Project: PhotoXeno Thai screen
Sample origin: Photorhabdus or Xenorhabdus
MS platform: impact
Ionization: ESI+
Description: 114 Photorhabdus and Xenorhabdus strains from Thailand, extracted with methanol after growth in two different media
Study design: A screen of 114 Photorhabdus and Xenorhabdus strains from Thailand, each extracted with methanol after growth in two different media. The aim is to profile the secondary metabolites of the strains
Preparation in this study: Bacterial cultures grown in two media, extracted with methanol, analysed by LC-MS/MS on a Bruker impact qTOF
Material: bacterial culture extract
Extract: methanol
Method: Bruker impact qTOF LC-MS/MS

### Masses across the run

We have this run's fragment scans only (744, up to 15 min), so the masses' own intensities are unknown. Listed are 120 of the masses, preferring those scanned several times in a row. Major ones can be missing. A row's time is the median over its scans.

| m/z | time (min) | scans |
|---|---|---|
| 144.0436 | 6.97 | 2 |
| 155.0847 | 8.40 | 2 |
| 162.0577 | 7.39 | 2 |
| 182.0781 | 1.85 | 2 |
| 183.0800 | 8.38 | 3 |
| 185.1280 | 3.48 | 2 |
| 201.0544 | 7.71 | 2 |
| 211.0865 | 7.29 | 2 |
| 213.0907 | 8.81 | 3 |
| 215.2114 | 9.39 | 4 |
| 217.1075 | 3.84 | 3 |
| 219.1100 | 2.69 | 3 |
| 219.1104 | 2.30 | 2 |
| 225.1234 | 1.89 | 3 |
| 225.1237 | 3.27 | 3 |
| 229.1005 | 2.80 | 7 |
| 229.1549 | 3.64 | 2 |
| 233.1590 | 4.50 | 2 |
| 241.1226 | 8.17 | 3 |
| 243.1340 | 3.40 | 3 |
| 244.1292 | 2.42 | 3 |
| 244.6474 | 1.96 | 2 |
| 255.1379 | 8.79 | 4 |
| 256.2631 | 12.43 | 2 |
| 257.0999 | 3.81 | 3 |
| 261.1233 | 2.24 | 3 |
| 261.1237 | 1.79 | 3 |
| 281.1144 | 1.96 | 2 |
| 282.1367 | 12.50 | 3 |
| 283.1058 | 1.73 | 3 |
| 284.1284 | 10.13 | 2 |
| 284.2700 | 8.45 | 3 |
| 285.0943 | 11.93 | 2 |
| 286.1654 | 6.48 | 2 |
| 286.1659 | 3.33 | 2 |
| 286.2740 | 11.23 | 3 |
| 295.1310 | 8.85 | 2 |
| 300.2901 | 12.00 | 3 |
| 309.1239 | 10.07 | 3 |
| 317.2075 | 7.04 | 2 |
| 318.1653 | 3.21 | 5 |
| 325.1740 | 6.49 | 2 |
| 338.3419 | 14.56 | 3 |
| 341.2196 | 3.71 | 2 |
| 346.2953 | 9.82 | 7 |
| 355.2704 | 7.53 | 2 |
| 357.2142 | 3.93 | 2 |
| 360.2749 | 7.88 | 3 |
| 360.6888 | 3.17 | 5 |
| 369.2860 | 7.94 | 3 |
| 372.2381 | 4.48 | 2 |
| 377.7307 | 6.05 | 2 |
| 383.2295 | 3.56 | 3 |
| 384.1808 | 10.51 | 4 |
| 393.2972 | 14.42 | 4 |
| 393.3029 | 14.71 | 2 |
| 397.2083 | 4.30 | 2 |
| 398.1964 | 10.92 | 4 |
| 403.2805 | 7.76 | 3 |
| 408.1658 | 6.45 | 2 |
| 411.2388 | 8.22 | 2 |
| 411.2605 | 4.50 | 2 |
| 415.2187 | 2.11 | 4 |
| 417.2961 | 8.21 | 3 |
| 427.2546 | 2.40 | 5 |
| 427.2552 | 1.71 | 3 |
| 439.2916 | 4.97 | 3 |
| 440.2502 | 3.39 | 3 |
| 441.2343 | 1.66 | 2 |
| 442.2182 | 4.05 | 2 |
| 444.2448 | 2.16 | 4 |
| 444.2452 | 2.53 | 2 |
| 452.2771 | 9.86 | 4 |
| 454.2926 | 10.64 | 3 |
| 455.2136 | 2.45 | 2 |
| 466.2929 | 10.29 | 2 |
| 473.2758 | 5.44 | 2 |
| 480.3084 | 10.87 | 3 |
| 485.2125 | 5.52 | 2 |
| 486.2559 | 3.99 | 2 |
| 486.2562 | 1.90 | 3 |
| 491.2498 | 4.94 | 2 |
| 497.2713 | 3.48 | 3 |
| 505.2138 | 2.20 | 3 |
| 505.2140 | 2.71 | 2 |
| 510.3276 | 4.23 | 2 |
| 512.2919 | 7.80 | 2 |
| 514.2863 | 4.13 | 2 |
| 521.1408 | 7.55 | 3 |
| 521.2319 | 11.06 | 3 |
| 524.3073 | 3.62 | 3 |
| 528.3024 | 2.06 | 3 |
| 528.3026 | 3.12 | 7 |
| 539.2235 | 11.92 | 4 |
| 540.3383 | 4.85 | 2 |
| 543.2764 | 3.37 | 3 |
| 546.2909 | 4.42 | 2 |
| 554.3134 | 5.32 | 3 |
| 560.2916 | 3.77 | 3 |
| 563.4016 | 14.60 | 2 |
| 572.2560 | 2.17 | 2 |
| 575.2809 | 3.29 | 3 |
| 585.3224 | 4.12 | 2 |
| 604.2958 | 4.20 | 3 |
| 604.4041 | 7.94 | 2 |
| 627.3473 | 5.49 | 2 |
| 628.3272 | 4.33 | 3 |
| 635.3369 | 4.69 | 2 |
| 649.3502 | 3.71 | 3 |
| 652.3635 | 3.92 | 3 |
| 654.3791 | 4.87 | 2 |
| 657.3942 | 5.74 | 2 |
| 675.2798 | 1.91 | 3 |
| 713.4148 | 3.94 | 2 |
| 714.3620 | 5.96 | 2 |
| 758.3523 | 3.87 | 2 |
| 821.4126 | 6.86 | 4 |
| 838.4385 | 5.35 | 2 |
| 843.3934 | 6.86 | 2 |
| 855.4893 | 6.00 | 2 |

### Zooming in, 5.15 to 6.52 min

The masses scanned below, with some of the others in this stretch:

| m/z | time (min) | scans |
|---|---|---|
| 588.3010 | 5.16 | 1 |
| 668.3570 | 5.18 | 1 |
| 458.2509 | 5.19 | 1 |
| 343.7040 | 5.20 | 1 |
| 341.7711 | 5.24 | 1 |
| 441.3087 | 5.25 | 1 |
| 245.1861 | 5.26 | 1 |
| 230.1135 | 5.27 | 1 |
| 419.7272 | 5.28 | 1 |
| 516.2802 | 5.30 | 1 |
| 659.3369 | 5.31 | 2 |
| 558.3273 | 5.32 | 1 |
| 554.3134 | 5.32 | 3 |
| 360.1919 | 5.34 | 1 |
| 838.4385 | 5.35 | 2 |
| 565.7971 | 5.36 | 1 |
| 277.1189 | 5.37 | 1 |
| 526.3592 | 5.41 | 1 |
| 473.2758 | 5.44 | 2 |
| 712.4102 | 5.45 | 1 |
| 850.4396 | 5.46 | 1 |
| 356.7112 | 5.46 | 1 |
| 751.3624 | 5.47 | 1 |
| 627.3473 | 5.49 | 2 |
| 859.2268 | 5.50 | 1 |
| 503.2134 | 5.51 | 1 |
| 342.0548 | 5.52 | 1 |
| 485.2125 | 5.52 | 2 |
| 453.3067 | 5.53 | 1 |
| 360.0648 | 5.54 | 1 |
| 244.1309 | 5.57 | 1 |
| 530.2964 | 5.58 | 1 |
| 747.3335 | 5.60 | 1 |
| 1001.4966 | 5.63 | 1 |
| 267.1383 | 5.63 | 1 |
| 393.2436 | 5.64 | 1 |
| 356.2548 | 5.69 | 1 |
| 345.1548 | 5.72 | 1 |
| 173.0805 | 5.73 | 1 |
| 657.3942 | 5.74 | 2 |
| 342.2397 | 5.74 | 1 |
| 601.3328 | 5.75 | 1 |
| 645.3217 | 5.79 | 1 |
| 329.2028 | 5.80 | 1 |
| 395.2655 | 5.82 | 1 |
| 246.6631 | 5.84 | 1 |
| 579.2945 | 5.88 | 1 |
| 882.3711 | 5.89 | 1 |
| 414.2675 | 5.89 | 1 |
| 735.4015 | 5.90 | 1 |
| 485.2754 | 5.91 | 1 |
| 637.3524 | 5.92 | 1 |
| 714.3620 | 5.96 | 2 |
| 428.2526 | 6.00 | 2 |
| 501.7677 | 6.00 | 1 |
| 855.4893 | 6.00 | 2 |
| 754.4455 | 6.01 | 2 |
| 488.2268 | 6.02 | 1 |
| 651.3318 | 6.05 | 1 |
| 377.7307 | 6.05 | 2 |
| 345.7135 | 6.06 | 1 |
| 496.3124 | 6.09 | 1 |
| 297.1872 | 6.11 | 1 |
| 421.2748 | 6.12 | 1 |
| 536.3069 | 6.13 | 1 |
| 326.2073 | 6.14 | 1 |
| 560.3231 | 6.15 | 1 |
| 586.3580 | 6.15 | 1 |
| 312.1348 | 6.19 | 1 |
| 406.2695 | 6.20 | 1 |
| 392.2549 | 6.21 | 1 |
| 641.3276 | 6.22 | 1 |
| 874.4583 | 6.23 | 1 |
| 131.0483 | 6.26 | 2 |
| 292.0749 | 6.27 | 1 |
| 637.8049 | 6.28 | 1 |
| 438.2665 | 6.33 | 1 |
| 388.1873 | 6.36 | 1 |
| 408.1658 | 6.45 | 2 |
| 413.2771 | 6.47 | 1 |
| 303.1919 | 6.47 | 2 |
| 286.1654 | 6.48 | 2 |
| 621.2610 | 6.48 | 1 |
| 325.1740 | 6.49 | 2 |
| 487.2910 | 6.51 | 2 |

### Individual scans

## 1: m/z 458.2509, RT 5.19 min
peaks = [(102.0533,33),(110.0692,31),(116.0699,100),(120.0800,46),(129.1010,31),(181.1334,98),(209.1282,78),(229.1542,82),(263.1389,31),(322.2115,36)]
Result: Ion formula probably C22H32N7O4+. A better scan would help confirm this.
Peaks: 102.0533 = C4H8NO2+; 110.0692 = C5H8N3+; 116.0699 = C5H10NO2+; 129.1010 = C6H13N2O+; 181.1334 = C10H17N2O+; 209.1282 = C11H17N2O2+; 229.1542 = C11H21N2O3+; 322.2115 = C17H28N3O3+

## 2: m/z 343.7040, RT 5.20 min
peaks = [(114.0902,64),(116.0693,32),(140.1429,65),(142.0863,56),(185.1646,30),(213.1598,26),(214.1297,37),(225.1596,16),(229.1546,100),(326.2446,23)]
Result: Low-mass fragments fit 140.1429 C9H18N+, 116.0693 C5H10NO2+. No confident formula. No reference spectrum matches.

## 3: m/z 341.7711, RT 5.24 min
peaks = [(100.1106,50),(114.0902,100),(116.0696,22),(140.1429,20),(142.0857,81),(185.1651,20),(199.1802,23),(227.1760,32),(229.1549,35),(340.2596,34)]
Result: Low-mass fragments fit 140.1429 C9H18N+, 116.0696 C5H10NO2+, 100.1106 C6H14N+. No confident formula. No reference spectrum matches.

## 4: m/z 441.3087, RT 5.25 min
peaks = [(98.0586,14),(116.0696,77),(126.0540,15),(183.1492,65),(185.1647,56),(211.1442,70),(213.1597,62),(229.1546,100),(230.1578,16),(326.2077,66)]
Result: Ion formula probably C22H41N4O5+. A better scan would help confirm this.
Peaks: 98.0586 = C5H8NO+; 116.0696 = C5H10NO2+; 126.0540 = C6H8NO2+; 183.1492 = C10H19N2O+; 185.1647 = C10H21N2O+; 213.1597 = C11H21N2O2+

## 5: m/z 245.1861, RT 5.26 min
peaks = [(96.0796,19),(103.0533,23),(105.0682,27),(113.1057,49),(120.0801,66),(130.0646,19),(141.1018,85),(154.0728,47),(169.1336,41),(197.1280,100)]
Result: Low-mass fragments fit 113.1057 C6H13N2+. Candidate ion formulas, none certain: C12H25N2O3+, score 0.11. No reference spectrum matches.

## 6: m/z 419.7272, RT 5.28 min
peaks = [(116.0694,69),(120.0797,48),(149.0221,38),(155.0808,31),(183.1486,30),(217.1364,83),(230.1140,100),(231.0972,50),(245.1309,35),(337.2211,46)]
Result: Low-mass fragments fit 116.0694 C5H10NO2+. No confident formula. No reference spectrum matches.

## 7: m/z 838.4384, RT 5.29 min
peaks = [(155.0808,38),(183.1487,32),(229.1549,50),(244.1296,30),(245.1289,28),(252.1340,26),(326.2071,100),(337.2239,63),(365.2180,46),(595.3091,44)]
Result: C41H60N9O10+; most likely C41H59N9O10 as [M+H]+. No structure assigned. A better scan would help confirm this.
Peaks: 155.0808 = C7H11N2O2+; 183.1487 = C10H19N2O+
Candidates for C41H59N9O10 [M+H]+, with the chance of each: 0.42 CCC(C)C(NC(=O)C1CCCN1C(=O)CNC(=O)C1CCCN1C(=O)C(Cc1ccccc1)NC(=O)C1CCCN1)C(=O)N1CCCC1C(=O)NC(CC(N)=O)C(=O)O; 0.04 CC(C)CC(NC(=O)C1CCCN1C(=O)CNC(=O)C1CCCN1C(=O)C(Cc1ccccc1)NC(=O)C1CCCN1)C(=O)N1CCCC1C(=O)NC(CC(N)=O)C(=O)O (in silico); 0.54 something else

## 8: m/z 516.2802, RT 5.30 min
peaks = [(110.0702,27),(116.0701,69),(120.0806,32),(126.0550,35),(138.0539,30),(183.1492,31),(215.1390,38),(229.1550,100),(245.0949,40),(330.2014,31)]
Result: Ion formula probably C26H38N5O6+.
Peaks: 110.0702 = C5H8N3+; 116.0701 = C5H10NO2+; 126.0550 = C6H8NO2+; 138.0539 = C7H8NO2+; 183.1492 = C10H19N2O+; 215.1390 = C10H19N2O3+; 245.0949 = C18H13O+

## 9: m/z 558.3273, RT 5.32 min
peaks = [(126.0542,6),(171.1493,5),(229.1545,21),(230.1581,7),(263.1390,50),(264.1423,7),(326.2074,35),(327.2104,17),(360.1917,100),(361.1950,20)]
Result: [M+H]+ of C29H43N5O6; a weak lead is CC(C)C(N)C(=O)NC(C(=O)N1CCCC1C(=O)N1CCCC1C(=O)NC(Cc1ccccc1)C(=O)O)C(C)C or something close to it. Class: Polypeptides.
Peaks: 126.0542 = C6H8NO2+; 171.1493 = C9H19N2O+; 360.1917 = C19H26N3O4+

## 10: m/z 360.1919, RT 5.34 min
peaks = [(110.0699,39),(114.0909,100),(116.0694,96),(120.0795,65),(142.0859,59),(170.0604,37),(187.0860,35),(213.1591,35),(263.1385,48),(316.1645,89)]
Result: Low-mass fragments fit 116.0694 C5H10NO2+. No confident formula. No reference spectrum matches.

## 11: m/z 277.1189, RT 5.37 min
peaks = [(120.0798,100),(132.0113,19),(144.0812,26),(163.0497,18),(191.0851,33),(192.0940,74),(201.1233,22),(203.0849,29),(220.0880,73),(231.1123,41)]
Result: Losses from the precursor: CH2O2 to 231.1123. No confident formula. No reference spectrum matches.

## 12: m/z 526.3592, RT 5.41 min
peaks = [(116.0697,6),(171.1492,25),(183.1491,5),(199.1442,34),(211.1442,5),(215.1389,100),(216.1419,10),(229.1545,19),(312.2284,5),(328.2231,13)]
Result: C26H48N5O6+; most likely C26H47N5O6 as [M+H]+. No structure assigned.
Peaks: 116.0697 = C5H10NO2+; 171.1492 = C9H19N2O+; 183.1491 = C10H19N2O+; 199.1442 = C10H19N2O2+; 215.1389 = C10H19N2O3+; 312.2284 = C16H30N3O3+; 328.2231 = C16H30N3O4+

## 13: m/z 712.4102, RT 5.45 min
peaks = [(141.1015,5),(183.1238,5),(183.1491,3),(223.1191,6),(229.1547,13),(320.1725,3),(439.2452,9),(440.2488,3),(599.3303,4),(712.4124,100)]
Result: Ion formula probably C35H54N9O7+.
Peaks: 141.1015 = C7H13N2O+; 183.1238 = C8H15N4O+; 183.1491 = C10H19N2O+; 712.4124 = C35H54N9O7+ (precursor)

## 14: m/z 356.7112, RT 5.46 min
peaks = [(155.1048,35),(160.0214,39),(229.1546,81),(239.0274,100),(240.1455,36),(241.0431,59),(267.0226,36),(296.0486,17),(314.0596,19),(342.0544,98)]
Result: No confident formula. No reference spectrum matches.

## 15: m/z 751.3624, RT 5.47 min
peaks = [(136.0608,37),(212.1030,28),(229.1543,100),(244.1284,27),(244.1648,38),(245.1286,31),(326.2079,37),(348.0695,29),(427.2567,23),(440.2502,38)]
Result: [M+H]+ of C38H50N6O10; a weak lead is CC(C)C(NC(=O)C1CCCN1C(=O)C(N)Cc1ccc(O)cc1)C(=O)NC(CCC(=O)O)C(=O)N1CCCC1C(=O)NC(Cc1ccccc1)C(=O)O or something close to it. Class: Carboxylic acids and derivatives. A better scan would help confirm this.
Peaks: 229.1543 = C11H21N2O3+; 244.1284 = C10H18N3O4+; 244.1648 = C11H22N3O3+

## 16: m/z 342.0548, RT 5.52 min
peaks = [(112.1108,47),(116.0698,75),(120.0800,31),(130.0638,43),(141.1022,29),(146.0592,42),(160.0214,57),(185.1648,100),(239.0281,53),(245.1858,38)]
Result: Ion formula probably C16H12N3O4S+. A better scan would help confirm this.

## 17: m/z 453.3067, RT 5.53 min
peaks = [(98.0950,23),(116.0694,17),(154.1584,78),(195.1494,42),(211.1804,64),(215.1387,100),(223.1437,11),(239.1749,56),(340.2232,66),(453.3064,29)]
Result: C23H41N4O5+; most likely C23H40N4O5 as [M+H]+. No structure assigned.
Peaks: 98.0950 = C6H12N+; 116.0694 = C5H10NO2+; 154.1584 = C10H20N+; 195.1494 = C11H19N2O+; 211.1804 = C12H23N2O+; 215.1387 = C10H19N2O3+; 223.1437 = C12H19N2O2+; 239.1749 = C13H23N2O2+; 453.3064 = C23H41N4O5+ (precursor)

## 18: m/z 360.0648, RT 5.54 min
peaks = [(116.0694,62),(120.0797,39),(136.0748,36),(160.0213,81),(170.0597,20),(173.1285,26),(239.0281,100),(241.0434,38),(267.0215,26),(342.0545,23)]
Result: [M+H]+ of C16H13N3O5S; best candidate, uncertain: Indolokine A8, O=C(O)CNC(=O)C1=NC(C(=O)O)=C(c2c[nH]c3ccccc23)SC1. A better scan would help confirm this.
Peaks: 136.0748 = C8H10NO+; 239.0281 = C13H7N2OS+; 241.0434 = C13H9N2OS+; 342.0545 = C16H12N3O4S+ loss of H2O
Candidates for C16H13N3O5S [M+H]+, with the chance of each: 0.57 Indolokine A8, O=C(O)CNC(=O)C1=NC(C(=O)O)=C(c2c[nH]c3ccccc23)SC1; 0.43 something else

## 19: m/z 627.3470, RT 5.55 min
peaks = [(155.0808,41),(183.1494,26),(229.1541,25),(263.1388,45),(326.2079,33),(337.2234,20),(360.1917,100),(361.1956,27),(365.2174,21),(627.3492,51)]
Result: C32H47N6O7+; most likely C32H46N6O7 as [M+H]+. No structure assigned. Class: Polypeptides.
Peaks: 155.0808 = C7H11N2O2+; 183.1494 = C10H19N2O+; 229.1541 = C11H21N2O3+; 627.3492 = C32H47N6O7+ (precursor)

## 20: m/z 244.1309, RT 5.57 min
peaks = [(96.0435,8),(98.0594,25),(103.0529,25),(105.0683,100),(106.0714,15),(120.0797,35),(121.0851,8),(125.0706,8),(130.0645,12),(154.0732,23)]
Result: Ion formula probably C15H18NO2+.
Peaks: 96.0435 = C5H6NO+; 98.0594 = C5H8NO+; 103.0529 = C8H7+; 105.0683 = C8H9+; 130.0645 = C9H8N+

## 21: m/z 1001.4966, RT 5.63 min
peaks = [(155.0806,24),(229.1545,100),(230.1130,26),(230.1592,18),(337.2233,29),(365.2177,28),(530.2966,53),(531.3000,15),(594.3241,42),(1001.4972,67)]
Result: C50H69N10O12+; most likely C50H68N10O12 as [M+H]+. No structure assigned. Class: Carboxylic acids and derivatives.
Peaks: 155.0806 = C7H11N2O2+; 1001.4972 = C50H69N10O12+ (precursor)

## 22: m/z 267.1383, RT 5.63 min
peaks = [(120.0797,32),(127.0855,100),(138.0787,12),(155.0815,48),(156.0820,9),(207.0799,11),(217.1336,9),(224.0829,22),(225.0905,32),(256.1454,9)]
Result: Losses from the precursor: C3H6 to 225.0905. No confident formula. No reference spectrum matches.

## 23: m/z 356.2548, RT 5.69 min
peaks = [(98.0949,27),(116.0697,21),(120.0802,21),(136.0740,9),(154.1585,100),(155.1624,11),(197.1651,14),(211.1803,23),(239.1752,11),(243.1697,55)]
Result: Ion formula probably C18H34N3O4+. Class: Carboxylic acids and derivatives. A better scan would help confirm this.
Peaks: 98.0949 = C6H12N+; 116.0697 = C5H10NO2+; 136.0740 = C8H10NO+; 154.1585 = C10H20N+; 197.1651 = C11H21N2O+; 211.1803 = C12H23N2O+; 239.1752 = C13H23N2O2+; 243.1697 = C12H23N2O3+

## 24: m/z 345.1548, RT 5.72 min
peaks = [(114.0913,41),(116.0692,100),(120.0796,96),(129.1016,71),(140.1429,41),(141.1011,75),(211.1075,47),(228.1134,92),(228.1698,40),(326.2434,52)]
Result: Low-mass fragments fit 140.1429 C9H18N+, 116.0692 C5H10NO2+. No confident formula. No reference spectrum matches.

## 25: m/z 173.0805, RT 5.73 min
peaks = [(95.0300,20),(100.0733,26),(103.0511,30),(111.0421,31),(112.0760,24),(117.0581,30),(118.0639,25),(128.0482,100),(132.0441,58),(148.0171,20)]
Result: Ion formula probably C8H13O4+. A better scan would help confirm this. Some main peaks are unassigned, so the spectrum may be mixed.

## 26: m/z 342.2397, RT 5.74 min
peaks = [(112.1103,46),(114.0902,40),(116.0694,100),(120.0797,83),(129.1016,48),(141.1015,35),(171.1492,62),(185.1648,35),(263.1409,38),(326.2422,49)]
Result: Low-mass fragments fit 116.0694 C5H10NO2+, 112.1103 C7H14N+. No confident formula. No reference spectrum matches.

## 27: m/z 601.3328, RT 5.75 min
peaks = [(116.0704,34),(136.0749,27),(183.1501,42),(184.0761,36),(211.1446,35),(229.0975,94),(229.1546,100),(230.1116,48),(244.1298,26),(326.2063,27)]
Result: Low-mass fragments fit 116.0704 C5H10NO2+. No confident formula. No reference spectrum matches.

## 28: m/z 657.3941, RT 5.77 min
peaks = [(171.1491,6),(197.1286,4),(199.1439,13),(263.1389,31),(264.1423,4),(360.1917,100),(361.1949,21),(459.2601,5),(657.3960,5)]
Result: Likely CC(C)C(N)C(=O)NC(C(=O)NC(C(=O)N1CCCC1C(=O)N1CCCC1C(=O)NC(Cc1ccccc1)C(=O)O)C(C)C)C(C)C or a close isomer (C34H52N6O7, [M+H]+). Class: Polypeptides.
Peaks: 171.1491 = C9H19N2O+; 197.1286 = C10H17N2O2+; 199.1439 = C10H19N2O2+; 459.2601 = C24H35N4O5+; 657.3960 = C34H53N6O7+ (precursor)

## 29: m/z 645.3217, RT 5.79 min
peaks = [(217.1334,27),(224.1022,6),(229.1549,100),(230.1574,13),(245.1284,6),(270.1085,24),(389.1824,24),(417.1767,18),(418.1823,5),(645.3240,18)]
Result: No confident formula. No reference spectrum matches.

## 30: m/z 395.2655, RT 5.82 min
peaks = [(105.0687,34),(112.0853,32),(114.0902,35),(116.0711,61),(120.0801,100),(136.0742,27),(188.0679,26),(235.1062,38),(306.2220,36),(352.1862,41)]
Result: Low-mass fragments fit 116.0711 C5H10NO2+. No confident formula. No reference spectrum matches.

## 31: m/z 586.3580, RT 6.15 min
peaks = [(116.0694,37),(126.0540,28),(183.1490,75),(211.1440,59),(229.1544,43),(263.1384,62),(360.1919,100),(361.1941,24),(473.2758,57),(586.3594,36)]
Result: C31H48N5O6+; most likely C31H47N5O6 as [M+H]+. No structure assigned. Class: Polypeptides.
Peaks: 116.0694 = C5H10NO2+; 126.0540 = C6H8NO2+; 183.1490 = C10H19N2O+; 211.1440 = C11H19N2O2+; 360.1919 = C19H26N3O4+; 586.3594 = C31H48N5O6+ (precursor)

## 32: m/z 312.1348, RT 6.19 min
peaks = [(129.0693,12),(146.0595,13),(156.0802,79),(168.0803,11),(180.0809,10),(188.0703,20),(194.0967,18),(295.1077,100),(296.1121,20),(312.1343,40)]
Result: The ion is C17H18N3O3+.
Peaks: 129.0693 = C10H9+; 146.0595 = C9H8NO+; 156.0802 = C11H10N+; 168.0803 = C12H10N+; 180.0809 = C13H10N+; 188.0703 = C11H10NO2+; 194.0967 = C14H12N+; 295.1077 = C17H15N2O3+ loss of NH3; 312.1343 = C17H18N3O3+ (precursor)

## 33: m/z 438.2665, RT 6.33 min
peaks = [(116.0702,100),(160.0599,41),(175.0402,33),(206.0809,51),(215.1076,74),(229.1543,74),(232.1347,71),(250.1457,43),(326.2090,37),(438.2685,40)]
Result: Low-mass fragments fit 116.0702 C5H10NO2+. No confident formula. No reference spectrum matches.

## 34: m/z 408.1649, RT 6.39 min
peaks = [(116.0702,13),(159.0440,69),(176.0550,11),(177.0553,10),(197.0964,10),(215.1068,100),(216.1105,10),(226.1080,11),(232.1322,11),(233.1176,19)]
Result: C20H26NO8+; most likely C20H25NO8 as [M+H]+. No structure assigned.
Peaks: 116.0702 = C5H10NO2+; 159.0440 = C10H7O2+; 176.0550 = C6H10NO5+; 177.0553 = C10H9O3+; 197.0964 = C14H13O+; 215.1068 = C14H15O2+; 226.1080 = C11H16NO4+; 232.1322 = C14H18NO2+; 233.1176 = C14H17O3+
Candidates for C20H25NO8 [M+H]+, with the chance of each: 0.17 CC(C)CC(NC(=O)C(O)C1OC(=O)CC1O)C1Cc2cccc(O)c2C(=O)O1 (in silico); 0.83 something else

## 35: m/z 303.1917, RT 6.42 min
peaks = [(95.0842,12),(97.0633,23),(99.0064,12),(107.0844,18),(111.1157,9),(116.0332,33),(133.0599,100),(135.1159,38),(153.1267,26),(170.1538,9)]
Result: C14H27N2O5+; most likely C14H26N2O5 as [M+H]+. No structure assigned. Class: Carboxylic acids and derivatives.
Peaks: 95.0842 = C7H11+; 97.0633 = C6H9O+; 99.0064 = C4H3O3+; 107.0844 = C8H11+; 111.1157 = C8H15+; 116.0332 = C4H6NO3+; 133.0599 = C4H9N2O3+; 135.1159 = C10H15+; 153.1267 = C10H17O+; 170.1538 = C10H20NO+

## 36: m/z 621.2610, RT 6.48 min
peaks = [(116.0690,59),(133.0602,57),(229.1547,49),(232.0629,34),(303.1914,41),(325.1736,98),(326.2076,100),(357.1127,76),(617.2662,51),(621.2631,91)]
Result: Low-mass fragments fit 116.0690 C5H10NO2+. No confident formula. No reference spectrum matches.

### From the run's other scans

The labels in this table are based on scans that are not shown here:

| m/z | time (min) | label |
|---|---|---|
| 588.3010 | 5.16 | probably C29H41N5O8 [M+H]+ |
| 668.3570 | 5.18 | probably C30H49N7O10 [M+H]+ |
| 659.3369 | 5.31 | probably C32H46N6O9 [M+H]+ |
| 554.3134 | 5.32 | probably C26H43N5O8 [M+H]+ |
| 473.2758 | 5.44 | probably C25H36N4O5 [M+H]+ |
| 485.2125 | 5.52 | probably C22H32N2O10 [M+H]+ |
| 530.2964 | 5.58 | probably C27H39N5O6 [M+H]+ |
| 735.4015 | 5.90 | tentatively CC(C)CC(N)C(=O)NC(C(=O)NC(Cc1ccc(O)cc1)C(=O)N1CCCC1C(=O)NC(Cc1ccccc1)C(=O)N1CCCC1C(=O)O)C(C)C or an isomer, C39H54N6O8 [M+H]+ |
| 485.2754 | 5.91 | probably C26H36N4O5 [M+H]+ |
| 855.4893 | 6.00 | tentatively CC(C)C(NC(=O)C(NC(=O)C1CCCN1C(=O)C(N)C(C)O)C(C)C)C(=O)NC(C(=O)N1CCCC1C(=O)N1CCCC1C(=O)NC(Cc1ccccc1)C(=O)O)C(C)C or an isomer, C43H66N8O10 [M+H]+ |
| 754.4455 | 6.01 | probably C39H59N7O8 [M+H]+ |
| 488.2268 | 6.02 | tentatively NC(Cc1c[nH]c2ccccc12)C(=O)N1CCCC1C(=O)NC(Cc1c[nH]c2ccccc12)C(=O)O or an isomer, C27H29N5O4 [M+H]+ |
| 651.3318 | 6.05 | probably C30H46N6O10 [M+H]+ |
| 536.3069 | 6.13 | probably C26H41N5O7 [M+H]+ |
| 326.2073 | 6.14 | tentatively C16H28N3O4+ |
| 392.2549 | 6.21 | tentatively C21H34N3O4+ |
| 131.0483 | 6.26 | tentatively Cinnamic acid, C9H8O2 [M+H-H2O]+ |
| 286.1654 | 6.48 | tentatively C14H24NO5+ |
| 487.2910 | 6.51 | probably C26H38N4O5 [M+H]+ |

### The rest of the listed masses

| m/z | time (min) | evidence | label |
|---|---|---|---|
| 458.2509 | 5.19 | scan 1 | tentatively C22H32N7O4+ |
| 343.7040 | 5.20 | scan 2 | not assigned |
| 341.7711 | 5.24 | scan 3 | not assigned |
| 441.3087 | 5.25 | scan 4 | tentatively C22H41N4O5+ |
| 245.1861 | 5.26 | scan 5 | not assigned |
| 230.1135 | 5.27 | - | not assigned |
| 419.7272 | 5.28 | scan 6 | not assigned |
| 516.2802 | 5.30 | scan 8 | tentatively C26H38N5O6+ |
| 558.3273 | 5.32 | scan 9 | tentatively CC(C)C(N)C(=O)NC(C(=O)N1CCCC1C(=O)N1CCCC1C(=O)NC(Cc1ccccc1)C(=O)O)C(C)C or an isomer, C29H43N5O6 [M+H]+ |
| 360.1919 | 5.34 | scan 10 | not assigned |
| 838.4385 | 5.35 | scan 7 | probably C41H59N9O10 [M+H]+ |
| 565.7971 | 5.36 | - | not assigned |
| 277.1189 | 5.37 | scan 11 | not assigned |
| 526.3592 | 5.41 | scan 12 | probably C26H47N5O6 [M+H]+ |
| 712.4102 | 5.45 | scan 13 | tentatively C35H54N9O7+ |
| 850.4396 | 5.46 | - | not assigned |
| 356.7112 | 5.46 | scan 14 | not assigned |
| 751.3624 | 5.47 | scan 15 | tentatively CC(C)C(NC(=O)C1CCCN1C(=O)C(N)Cc1ccc(O)cc1)C(=O)NC(CCC(=O)O)C(=O)N1CCCC1C(=O)NC(Cc1ccccc1)C(=O)O or an isomer, C38H50N6O10 [M+H]+ |
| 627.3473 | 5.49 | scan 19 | probably C32H46N6O7 [M+H]+ |
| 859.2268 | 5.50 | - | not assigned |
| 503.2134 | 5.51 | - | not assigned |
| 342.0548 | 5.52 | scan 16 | tentatively C16H12N3O4S+ |
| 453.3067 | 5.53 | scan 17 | probably C23H40N4O5 [M+H]+ |
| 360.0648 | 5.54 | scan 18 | tentatively Indolokine A8, C16H13N3O5S [M+H]+ |
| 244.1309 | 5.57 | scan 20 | tentatively C15H18NO2+ |
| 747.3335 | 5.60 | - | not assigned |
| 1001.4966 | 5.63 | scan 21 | probably C50H68N10O12 [M+H]+ |
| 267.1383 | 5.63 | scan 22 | not assigned |
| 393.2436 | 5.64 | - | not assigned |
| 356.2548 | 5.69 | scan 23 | tentatively C18H34N3O4+ |
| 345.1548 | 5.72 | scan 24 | not assigned |
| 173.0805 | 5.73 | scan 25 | tentatively C8H13O4+ (the spectrum may be mixed) |
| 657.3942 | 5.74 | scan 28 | likely CC(C)C(N)C(=O)NC(C(=O)NC(C(=O)N1CCCC1C(=O)N1CCCC1C(=O)NC(Cc1ccccc1)C(=O)O)C(C)C)C(C)C or an isomer, C34H52N6O7 [M+H]+ |
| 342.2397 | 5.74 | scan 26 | not assigned |
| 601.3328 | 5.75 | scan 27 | not assigned |
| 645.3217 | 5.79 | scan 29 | not assigned |
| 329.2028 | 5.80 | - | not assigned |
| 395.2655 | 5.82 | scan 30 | not assigned |
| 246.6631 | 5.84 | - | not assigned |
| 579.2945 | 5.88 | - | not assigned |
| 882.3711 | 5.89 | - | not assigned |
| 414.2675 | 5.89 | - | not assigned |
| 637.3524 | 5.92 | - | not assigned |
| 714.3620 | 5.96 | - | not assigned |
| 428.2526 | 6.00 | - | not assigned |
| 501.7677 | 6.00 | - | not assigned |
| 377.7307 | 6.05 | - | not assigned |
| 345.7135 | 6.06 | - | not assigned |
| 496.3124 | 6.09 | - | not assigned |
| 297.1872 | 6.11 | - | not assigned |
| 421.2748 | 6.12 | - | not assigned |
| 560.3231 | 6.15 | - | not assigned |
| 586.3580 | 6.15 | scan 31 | probably C31H47N5O6 [M+H]+ |
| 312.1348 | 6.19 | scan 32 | C17H18N3O3+ |
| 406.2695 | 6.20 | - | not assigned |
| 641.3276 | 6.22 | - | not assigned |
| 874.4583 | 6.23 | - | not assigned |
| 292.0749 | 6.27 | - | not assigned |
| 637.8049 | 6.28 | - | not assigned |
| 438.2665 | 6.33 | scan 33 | not assigned |
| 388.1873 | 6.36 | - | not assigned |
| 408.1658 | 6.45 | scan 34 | probably C20H25NO8 [M+H]+ |
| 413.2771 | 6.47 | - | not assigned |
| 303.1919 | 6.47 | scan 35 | probably C14H26N2O5 [M+H]+ |
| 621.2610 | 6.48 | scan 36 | not assigned |
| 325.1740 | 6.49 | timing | probably [M+Na]+ of the molecule that gives 303.1919 (C14H26N2O5) |

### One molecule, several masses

- At 6.47 min, 2 masses probably come from one molecule, C14H26N2O5: 303.1919 [M+H]+ and 325.1740 [M+Na]+.